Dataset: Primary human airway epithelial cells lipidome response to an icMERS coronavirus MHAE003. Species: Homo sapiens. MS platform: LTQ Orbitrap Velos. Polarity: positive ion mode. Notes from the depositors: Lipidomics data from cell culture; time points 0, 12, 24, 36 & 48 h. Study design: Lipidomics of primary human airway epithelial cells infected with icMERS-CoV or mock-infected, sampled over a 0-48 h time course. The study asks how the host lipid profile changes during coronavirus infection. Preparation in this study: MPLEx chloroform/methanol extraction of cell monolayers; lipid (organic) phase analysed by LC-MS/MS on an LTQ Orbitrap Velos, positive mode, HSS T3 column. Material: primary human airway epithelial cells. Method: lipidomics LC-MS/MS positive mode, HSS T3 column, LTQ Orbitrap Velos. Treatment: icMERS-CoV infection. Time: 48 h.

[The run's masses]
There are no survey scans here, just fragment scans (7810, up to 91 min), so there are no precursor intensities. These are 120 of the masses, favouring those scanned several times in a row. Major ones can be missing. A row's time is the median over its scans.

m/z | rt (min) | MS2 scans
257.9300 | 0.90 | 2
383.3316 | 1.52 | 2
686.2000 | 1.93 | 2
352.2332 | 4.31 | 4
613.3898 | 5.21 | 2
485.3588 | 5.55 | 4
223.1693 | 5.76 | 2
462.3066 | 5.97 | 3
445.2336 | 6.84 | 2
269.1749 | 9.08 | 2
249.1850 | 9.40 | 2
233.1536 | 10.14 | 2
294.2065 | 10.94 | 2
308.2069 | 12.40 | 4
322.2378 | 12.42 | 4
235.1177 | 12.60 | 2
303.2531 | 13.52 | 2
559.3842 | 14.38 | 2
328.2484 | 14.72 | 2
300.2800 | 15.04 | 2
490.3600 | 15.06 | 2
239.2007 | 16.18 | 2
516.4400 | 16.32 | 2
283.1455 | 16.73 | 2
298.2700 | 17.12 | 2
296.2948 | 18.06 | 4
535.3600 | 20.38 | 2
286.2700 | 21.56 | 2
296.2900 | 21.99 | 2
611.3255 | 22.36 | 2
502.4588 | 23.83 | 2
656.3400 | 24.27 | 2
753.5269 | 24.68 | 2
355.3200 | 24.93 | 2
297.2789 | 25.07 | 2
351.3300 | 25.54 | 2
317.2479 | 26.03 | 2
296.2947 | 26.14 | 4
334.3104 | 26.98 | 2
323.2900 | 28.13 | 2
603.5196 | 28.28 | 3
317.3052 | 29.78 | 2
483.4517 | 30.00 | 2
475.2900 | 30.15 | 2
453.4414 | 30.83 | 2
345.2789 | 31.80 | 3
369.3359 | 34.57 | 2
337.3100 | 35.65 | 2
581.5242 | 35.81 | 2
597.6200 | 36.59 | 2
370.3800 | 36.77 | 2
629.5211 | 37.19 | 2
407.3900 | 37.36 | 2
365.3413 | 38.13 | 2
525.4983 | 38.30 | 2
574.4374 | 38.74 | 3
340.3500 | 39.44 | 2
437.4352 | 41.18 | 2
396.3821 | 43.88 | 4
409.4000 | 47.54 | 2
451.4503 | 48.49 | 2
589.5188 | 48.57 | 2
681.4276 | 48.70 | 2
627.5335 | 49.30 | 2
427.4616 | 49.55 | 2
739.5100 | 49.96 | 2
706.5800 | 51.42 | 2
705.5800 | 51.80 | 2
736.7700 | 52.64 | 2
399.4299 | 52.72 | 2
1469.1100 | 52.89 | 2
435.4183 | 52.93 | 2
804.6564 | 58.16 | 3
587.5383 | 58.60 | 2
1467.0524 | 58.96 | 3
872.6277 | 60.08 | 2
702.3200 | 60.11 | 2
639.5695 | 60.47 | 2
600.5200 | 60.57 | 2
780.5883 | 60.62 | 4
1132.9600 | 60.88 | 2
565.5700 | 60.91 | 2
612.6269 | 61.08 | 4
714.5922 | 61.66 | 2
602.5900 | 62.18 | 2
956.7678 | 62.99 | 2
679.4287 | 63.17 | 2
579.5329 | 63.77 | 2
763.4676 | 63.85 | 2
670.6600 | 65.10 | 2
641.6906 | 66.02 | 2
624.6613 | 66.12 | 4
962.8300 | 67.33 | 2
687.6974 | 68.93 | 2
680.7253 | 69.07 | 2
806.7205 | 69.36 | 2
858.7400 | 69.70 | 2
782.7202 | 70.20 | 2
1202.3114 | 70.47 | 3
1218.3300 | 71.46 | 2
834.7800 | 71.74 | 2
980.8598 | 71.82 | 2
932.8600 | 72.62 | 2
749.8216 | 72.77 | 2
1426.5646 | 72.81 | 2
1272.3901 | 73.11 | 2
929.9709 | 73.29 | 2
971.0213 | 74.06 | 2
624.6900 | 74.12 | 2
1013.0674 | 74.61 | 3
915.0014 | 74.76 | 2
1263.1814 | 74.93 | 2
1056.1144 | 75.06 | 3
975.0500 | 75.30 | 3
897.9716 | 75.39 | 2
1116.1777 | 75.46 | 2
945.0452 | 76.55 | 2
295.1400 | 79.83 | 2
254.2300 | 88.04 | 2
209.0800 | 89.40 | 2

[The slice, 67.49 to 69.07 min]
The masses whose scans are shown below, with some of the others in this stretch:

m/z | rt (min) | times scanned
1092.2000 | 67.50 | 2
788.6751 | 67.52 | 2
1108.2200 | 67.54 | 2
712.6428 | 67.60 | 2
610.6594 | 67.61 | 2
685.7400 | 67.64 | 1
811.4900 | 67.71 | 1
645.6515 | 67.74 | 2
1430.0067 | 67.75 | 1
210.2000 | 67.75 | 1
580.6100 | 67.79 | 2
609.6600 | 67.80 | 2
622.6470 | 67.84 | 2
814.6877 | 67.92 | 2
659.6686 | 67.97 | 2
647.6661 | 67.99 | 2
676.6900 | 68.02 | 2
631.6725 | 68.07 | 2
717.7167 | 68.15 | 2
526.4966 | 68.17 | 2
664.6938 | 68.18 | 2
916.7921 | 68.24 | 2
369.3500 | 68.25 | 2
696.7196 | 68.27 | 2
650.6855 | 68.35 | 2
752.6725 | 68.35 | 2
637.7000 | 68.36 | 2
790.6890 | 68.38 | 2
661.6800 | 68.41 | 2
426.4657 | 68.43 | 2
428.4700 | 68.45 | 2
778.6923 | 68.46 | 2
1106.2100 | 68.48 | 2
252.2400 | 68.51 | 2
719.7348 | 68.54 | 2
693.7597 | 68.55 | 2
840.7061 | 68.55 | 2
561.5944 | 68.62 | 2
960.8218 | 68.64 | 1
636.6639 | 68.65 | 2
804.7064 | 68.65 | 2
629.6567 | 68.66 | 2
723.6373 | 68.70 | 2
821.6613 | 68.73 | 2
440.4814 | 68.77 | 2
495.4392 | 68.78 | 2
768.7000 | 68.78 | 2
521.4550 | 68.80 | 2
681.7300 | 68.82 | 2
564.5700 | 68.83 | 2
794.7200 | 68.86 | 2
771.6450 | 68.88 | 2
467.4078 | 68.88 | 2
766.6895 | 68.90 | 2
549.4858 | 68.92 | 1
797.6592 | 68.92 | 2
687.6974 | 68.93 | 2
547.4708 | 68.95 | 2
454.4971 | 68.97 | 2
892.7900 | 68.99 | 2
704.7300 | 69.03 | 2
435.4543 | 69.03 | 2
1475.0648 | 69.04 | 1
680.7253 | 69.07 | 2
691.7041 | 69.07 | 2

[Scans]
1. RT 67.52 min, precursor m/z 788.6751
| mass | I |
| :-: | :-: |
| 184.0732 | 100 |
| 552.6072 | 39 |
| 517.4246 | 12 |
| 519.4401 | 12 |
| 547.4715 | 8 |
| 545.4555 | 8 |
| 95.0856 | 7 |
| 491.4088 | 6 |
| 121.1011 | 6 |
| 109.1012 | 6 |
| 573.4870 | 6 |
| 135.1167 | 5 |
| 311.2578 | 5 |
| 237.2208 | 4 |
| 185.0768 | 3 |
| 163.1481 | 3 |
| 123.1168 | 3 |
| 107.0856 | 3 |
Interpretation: Small ions: 135.1167 C10H15+, 121.1011 C9H13+, 109.1012 C8H13+, 95.0856 C7H11+.

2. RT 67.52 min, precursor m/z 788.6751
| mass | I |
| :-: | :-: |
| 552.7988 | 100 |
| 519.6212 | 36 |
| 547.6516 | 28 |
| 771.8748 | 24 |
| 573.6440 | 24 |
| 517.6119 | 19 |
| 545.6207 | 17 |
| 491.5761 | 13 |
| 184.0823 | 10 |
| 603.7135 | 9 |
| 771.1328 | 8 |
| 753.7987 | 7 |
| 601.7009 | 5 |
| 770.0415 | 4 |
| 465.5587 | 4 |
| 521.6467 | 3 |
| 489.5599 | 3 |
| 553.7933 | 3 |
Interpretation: Ion formula probably C49H90NO6+. Much of the strong signal is not assigned to this ion.

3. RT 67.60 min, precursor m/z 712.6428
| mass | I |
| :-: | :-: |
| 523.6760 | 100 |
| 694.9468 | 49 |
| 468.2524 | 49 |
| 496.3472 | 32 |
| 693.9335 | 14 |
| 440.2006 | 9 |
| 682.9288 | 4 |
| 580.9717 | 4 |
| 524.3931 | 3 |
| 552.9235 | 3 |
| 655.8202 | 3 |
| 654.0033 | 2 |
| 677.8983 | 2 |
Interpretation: The ion is C43H86NO6+. A better scan would help confirm this. Much of the strong signal is not assigned to this ion.

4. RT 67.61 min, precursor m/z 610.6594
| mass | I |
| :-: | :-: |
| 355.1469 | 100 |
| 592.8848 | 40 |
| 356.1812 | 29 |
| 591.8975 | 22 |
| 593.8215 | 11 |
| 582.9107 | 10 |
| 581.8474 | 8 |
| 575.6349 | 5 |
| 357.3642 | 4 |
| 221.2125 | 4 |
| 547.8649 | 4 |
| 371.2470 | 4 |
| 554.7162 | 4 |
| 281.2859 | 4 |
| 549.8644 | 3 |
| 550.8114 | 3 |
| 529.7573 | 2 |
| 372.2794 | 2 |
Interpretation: Likely siloxane background ion. A better scan would help confirm this. Confidence 0.93.

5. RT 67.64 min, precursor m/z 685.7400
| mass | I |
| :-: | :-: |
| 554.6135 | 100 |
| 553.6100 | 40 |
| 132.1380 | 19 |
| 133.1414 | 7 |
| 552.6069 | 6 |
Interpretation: Likely inorganic or metal-containing ion. A better scan would help confirm this. Confidence 0.75.

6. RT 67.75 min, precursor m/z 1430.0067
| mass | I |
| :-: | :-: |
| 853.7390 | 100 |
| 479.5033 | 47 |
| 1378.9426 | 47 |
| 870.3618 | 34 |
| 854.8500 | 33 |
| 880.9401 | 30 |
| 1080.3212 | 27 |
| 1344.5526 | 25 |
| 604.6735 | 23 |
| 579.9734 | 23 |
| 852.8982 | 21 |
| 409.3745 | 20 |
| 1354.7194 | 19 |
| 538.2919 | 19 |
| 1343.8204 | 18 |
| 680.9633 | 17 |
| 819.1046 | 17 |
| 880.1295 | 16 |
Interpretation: Ion formula probably C79H147O17P2+. This ion alone may not settle the call. Much of the strong signal is not assigned to this ion.

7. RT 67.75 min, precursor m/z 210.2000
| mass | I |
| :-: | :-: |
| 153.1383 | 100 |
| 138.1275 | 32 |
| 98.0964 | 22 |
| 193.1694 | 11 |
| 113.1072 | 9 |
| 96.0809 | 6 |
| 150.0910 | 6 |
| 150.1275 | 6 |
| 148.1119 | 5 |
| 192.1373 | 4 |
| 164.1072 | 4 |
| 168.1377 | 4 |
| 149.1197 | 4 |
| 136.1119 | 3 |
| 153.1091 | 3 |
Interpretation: Not annotated.

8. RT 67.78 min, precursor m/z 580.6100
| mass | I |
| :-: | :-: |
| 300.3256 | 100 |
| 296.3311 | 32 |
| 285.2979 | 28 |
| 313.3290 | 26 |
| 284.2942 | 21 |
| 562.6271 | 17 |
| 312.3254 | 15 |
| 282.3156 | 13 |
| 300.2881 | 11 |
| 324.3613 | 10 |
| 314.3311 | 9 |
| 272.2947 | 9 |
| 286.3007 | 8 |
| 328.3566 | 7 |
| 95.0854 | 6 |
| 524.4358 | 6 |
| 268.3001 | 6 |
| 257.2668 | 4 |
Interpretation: Likely inorganic or metal-containing ion. A better scan would help confirm this. Confidence 0.78.

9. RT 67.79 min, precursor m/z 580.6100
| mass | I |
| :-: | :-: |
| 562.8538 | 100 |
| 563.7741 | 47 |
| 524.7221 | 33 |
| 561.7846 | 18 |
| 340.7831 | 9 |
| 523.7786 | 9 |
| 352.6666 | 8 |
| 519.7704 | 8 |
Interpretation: Likely inorganic or metal-containing ion. A better scan would help confirm this. Confidence 0.78.

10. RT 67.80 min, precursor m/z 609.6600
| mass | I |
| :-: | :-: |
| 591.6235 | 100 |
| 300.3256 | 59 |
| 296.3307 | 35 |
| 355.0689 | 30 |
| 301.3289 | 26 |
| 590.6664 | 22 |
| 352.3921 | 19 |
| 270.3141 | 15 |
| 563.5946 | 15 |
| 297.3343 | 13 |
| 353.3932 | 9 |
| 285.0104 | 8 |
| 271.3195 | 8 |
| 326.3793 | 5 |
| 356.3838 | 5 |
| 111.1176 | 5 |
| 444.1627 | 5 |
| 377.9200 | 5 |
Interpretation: Likely inorganic or metal-containing ion. A better scan would help confirm this. Confidence 0.78.

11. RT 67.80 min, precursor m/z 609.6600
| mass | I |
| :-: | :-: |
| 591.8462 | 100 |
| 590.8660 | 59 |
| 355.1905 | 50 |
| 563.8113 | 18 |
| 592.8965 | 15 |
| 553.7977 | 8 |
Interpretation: Likely inorganic or metal-containing ion. Confidence 0.80.

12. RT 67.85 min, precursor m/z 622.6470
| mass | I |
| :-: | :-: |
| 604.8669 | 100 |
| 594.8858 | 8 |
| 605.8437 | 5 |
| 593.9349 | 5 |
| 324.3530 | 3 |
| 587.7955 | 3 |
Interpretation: Ion formula probably C41H84NO2+. A better scan would help confirm this. Much of the strong signal is not assigned to this ion.

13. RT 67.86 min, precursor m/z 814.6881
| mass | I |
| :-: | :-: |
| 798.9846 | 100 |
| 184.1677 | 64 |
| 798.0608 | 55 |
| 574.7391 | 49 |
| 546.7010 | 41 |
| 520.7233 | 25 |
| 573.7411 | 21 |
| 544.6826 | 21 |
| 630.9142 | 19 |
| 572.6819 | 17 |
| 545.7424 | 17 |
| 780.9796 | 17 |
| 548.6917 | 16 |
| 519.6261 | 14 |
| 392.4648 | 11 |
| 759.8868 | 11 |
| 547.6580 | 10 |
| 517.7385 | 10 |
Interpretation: Ion formula probably C51H92NO6+. Much of the strong signal is not assigned to this ion.

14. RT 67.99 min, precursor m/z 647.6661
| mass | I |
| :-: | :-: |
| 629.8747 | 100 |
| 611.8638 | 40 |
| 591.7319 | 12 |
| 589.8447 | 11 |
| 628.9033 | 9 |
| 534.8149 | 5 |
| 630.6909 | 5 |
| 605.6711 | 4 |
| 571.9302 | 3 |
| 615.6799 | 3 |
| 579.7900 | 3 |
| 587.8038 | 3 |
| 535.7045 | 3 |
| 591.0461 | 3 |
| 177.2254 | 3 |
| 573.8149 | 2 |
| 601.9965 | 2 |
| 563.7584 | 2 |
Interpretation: Ion formula probably C44H87O2+. A better scan would help confirm this.

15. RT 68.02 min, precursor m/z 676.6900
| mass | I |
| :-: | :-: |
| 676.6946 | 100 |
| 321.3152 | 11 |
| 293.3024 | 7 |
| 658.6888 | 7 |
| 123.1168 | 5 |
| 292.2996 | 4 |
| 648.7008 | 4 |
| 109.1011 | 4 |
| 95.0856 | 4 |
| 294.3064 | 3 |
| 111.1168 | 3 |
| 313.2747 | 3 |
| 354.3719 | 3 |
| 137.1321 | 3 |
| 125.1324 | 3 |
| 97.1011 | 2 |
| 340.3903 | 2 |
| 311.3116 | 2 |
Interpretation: Small ions: 137.1321 C10H17+, 125.1324 C9H17+, 123.1168 C9H15+, 111.1168 C8H15+, 109.1011 C8H13+, 97.1011 C7H13+, 95.0856 C7H11+.

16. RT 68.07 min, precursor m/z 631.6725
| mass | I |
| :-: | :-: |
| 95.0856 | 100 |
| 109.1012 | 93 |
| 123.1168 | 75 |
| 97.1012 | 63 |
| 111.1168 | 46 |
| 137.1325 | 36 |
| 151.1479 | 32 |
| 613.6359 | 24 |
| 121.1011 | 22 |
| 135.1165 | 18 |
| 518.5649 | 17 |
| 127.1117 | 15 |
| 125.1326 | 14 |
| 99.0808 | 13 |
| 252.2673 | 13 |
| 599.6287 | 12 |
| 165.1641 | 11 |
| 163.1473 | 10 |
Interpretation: Small ions: 165.1641 C12H21+, 151.1479 C11H19+, 137.1325 C10H17+, 135.1165 C10H15+, 125.1326 C9H17+, 123.1168 C9H15+, 121.1011 C9H13+, 111.1168 C8H15+, 109.1012 C8H13+, 97.1012 C7H13+, 95.0856 C7H11+. Tentative formulas, best first: C44H87O+ 0.38.

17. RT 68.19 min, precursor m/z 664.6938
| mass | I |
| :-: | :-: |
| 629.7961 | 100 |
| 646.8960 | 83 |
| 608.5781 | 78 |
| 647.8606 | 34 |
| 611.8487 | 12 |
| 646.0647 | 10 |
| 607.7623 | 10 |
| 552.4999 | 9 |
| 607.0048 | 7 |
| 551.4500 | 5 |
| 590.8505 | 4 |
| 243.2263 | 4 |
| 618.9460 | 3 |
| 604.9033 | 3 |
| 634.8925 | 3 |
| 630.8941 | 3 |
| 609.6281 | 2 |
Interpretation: Ion formula probably C44H90NO2+. A better scan would help confirm this. Much of the strong signal is not assigned to this ion.

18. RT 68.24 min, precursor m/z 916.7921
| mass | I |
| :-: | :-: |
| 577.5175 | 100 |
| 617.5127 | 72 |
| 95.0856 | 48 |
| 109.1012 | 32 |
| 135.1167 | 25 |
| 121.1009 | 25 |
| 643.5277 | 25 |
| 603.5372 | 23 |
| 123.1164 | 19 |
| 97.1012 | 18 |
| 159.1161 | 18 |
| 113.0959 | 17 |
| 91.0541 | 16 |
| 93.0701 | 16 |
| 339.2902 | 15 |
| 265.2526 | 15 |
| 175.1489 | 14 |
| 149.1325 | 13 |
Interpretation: Ion formula probably C57H106NO7+.
Fragment ions: 643.5277 C41H71O5+; 617.5127 C39H69O5+; 603.5372 C39H71O4+; 577.5175 C37H69O4+; 339.2902 C21H39O3+; 265.2526 C18H33O+; 175.1489 C13H19+; 159.1161 C12H15+; 149.1325 C11H17+; 135.1167 C10H15+; 123.1164 C9H15+; 121.1009 C9H13+; 113.0959 C7H13O+; 109.1012 C8H13+; 97.1012 C7H13+; 95.0856 C7H11+; 93.0701 C7H9+; 91.0541 C7H7+

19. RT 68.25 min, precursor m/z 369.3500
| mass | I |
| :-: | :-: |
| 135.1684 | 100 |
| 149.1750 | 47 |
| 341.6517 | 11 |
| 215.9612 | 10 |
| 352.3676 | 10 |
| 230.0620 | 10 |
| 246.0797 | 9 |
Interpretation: The ion is C27H45+. A better scan would help confirm this. Much of the strong signal is not assigned to this ion.

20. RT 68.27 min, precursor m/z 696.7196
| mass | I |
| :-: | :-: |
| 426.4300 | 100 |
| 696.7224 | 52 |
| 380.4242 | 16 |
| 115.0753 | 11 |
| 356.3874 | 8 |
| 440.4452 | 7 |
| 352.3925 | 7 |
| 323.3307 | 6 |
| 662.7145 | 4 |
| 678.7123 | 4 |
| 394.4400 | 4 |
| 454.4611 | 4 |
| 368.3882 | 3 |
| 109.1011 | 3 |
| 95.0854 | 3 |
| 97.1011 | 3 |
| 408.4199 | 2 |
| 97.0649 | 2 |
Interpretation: Tentative formulas, best first: C45H94NO3+ 0.75. If right, neutral C45H93NO3, [M+H]+. Under C45H94NO3+: fragments: 678.7123 C45H92NO2+, 440.4452 C28H58NO2+, 426.4300 C27H56NO2+, 380.4242 C26H54N+, 356.3874 C23H50NO+, 352.3925 C24H50N+, 323.3307 C22H43O+, 115.0753 C6H11O2+.

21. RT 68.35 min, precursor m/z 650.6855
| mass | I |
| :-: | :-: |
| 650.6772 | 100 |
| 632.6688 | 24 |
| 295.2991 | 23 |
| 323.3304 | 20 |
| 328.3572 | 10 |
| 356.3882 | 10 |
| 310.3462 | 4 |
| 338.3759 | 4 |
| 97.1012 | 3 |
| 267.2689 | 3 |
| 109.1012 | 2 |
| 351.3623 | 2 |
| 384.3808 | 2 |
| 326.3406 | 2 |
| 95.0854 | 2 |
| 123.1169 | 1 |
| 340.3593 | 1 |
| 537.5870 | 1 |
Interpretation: Small ions: 123.1169 C9H15+, 109.1012 C8H13+, 97.1012 C7H13+, 95.0854 C7H11+.

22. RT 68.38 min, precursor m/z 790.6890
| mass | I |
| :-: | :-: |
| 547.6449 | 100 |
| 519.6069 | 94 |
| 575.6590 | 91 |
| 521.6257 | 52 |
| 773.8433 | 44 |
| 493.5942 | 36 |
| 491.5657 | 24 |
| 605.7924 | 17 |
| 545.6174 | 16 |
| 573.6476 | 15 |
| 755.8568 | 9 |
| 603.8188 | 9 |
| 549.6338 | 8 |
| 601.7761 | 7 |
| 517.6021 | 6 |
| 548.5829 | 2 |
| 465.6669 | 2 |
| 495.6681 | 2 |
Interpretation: The ion is C49H92NO6+. A better scan would help confirm this.

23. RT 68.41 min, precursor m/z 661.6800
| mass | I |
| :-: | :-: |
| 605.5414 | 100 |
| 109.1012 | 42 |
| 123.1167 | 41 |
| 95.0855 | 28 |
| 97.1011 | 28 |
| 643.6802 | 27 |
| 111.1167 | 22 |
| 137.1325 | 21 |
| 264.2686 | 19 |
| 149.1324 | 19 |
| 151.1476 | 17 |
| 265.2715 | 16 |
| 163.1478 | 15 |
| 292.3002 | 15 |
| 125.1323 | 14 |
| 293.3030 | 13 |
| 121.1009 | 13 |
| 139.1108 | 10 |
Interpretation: Small ions: 163.1478 C12H19+, 151.1476 C11H19+, 149.1324 C11H17+, 137.1325 C10H17+, 125.1323 C9H17+, 123.1167 C9H15+, 121.1009 C9H13+, 111.1167 C8H15+, 109.1012 C8H13+, 97.1011 C7H13+, 95.0855 C7H11+.

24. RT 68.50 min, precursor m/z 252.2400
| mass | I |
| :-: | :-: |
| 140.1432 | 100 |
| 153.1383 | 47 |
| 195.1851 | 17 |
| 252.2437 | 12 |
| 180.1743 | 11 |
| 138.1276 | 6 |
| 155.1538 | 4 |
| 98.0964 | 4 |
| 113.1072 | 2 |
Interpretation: C15H30N3+; most likely C15H29N3 as [M+H]+. No structure assigned. Confidence 0.76.
Fragment ions: 252.2437 C15H30N3+ precursor; 195.1851 C12H23N2+; 180.1743 C12H22N+; 155.1538 C9H19N2+; 153.1383 C9H17N2+; 140.1432 C9H18N+; 138.1276 C9H16N+; 98.0964 C6H12N+

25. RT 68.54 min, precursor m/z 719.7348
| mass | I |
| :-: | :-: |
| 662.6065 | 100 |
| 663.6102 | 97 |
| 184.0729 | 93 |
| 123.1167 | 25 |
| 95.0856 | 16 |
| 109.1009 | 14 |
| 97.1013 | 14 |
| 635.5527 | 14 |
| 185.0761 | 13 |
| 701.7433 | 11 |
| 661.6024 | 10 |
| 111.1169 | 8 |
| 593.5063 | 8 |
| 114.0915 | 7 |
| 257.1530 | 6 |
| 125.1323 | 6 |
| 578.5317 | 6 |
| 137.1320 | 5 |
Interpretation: Small ions: 125.1323 C9H17+, 123.1167 C9H15+, 111.1169 C8H15+, 109.1009 C8H13+, 97.1013 C7H13+, 95.0856 C7H11+.

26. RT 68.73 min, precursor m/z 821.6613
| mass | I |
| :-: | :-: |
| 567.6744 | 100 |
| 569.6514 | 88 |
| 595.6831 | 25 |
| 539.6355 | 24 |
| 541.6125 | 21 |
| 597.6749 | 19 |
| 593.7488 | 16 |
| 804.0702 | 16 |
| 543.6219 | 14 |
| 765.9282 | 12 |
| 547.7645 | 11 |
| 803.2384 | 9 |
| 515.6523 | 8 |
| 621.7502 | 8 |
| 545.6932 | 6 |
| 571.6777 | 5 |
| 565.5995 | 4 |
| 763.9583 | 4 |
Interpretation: Ion formula probably C51H90NaO6+. A better scan would help confirm this.

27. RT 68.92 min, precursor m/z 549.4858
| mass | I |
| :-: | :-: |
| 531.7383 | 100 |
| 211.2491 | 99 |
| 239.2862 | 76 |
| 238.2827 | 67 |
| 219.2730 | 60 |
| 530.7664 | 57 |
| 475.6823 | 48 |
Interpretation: The ion is C35H65O4+. A better scan would help confirm this.

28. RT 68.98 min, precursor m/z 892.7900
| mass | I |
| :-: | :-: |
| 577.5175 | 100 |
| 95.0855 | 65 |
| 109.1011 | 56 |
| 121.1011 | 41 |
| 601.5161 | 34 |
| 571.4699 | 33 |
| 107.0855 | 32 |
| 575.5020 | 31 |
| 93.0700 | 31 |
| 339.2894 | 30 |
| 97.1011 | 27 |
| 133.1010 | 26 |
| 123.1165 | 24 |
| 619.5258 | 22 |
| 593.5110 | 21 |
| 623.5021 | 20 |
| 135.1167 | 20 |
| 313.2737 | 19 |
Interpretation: C55H106NO7+; most likely C55H102O7 as [M+NH4]+. No structure assigned. Confidence 0.75.
Fragment ions: 619.5258 C39H71O5+; 593.5110 C37H69O5+; 577.5175 C37H69O4+; 575.5020 C37H67O4+; 339.2894 C21H39O3+; 313.2737 C19H37O3+; 135.1167 C10H15+; 133.1010 C10H13+; 123.1165 C9H15+; 121.1011 C9H13+; 109.1011 C8H13+; 107.0855 C8H11+; 97.1011 C7H13+; 95.0855 C7H11+; 93.0700 C7H9+

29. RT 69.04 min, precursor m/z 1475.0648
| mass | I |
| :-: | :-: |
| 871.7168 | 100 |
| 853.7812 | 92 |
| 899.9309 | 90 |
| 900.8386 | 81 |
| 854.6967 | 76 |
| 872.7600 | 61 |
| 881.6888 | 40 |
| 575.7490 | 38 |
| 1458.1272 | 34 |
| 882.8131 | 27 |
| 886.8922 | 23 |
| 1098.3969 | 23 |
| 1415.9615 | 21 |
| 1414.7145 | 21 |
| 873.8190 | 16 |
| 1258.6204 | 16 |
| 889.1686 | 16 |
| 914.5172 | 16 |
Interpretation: Ion formula probably C81H154NO17P2+. Much of the strong signal is not assigned to this ion.

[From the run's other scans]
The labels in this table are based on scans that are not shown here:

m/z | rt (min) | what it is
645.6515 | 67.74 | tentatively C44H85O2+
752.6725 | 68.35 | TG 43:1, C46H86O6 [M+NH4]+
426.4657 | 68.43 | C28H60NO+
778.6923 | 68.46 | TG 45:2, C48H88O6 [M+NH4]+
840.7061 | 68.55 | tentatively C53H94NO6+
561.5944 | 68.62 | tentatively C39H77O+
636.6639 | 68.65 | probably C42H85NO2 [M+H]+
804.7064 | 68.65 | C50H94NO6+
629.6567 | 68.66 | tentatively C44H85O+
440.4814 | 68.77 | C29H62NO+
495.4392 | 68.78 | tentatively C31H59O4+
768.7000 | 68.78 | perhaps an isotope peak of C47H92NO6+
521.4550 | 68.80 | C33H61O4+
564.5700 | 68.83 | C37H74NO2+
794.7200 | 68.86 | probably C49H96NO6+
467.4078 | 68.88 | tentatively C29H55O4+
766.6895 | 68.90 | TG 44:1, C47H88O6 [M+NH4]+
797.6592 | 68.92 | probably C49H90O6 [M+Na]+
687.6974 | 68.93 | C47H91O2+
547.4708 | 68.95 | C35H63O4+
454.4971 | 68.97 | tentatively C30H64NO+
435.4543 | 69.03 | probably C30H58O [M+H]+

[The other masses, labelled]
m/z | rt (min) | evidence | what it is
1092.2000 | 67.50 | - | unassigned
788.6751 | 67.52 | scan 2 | tentatively C49H90NO6+ (the spectrum may be mixed)
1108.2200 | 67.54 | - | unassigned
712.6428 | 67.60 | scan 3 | probably C43H86NO6+ (the spectrum may be mixed)
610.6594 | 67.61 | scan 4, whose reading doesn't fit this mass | unassigned
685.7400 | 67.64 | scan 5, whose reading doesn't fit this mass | unassigned
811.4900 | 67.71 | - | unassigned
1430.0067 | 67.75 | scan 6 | tentatively C79H147O17P2+ (the spectrum may be mixed)
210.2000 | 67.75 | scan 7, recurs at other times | unassigned (perhaps background, or a peak's tail)
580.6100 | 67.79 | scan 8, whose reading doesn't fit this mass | unassigned
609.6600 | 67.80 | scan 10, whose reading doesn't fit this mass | unassigned
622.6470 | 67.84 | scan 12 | tentatively C41H84NO2+ (the spectrum may be mixed)
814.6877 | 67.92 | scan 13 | tentatively C51H92NO6+ (the spectrum may be mixed)
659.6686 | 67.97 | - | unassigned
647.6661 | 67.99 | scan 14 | tentatively C44H87O2+
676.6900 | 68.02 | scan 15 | unassigned
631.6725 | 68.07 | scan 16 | unassigned
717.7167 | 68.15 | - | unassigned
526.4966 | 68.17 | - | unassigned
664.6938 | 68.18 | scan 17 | tentatively C44H90NO2+ (the spectrum may be mixed)
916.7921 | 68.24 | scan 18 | tentatively C57H106NO7+
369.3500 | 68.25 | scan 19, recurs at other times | probably C27H45+ (the spectrum may be mixed) (perhaps background, or a peak's tail)
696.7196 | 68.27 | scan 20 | unassigned
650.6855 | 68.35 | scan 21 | unassigned
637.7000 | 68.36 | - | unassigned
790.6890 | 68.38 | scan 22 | probably C49H92NO6+
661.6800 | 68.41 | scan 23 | unassigned
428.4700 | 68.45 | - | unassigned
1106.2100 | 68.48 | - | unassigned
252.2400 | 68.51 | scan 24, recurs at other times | probably C15H29N3 [M+H]+ (perhaps background, or a peak's tail)
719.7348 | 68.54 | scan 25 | unassigned
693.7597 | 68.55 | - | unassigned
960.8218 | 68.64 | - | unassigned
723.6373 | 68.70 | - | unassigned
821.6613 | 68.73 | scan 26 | tentatively C51H90NaO6+
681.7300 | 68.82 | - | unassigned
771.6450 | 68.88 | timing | probably [M+Na]+ of the molecule that gives 766.6895 (TG 44:1)
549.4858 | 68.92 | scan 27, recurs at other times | probably C35H65O4+ (perhaps background, or a peak's tail)
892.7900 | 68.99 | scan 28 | probably C55H102O7 [M+NH4]+
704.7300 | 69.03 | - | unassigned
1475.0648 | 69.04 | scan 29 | tentatively C81H154NO17P2+ (the spectrum may be mixed)
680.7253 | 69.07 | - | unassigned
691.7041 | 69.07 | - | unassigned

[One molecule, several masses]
- At 68.90 min, 2 masses probably come from one molecule, TG 44:1 (C47H88O6): 766.6895 [M+NH4]+ and 771.6450 [M+Na]+.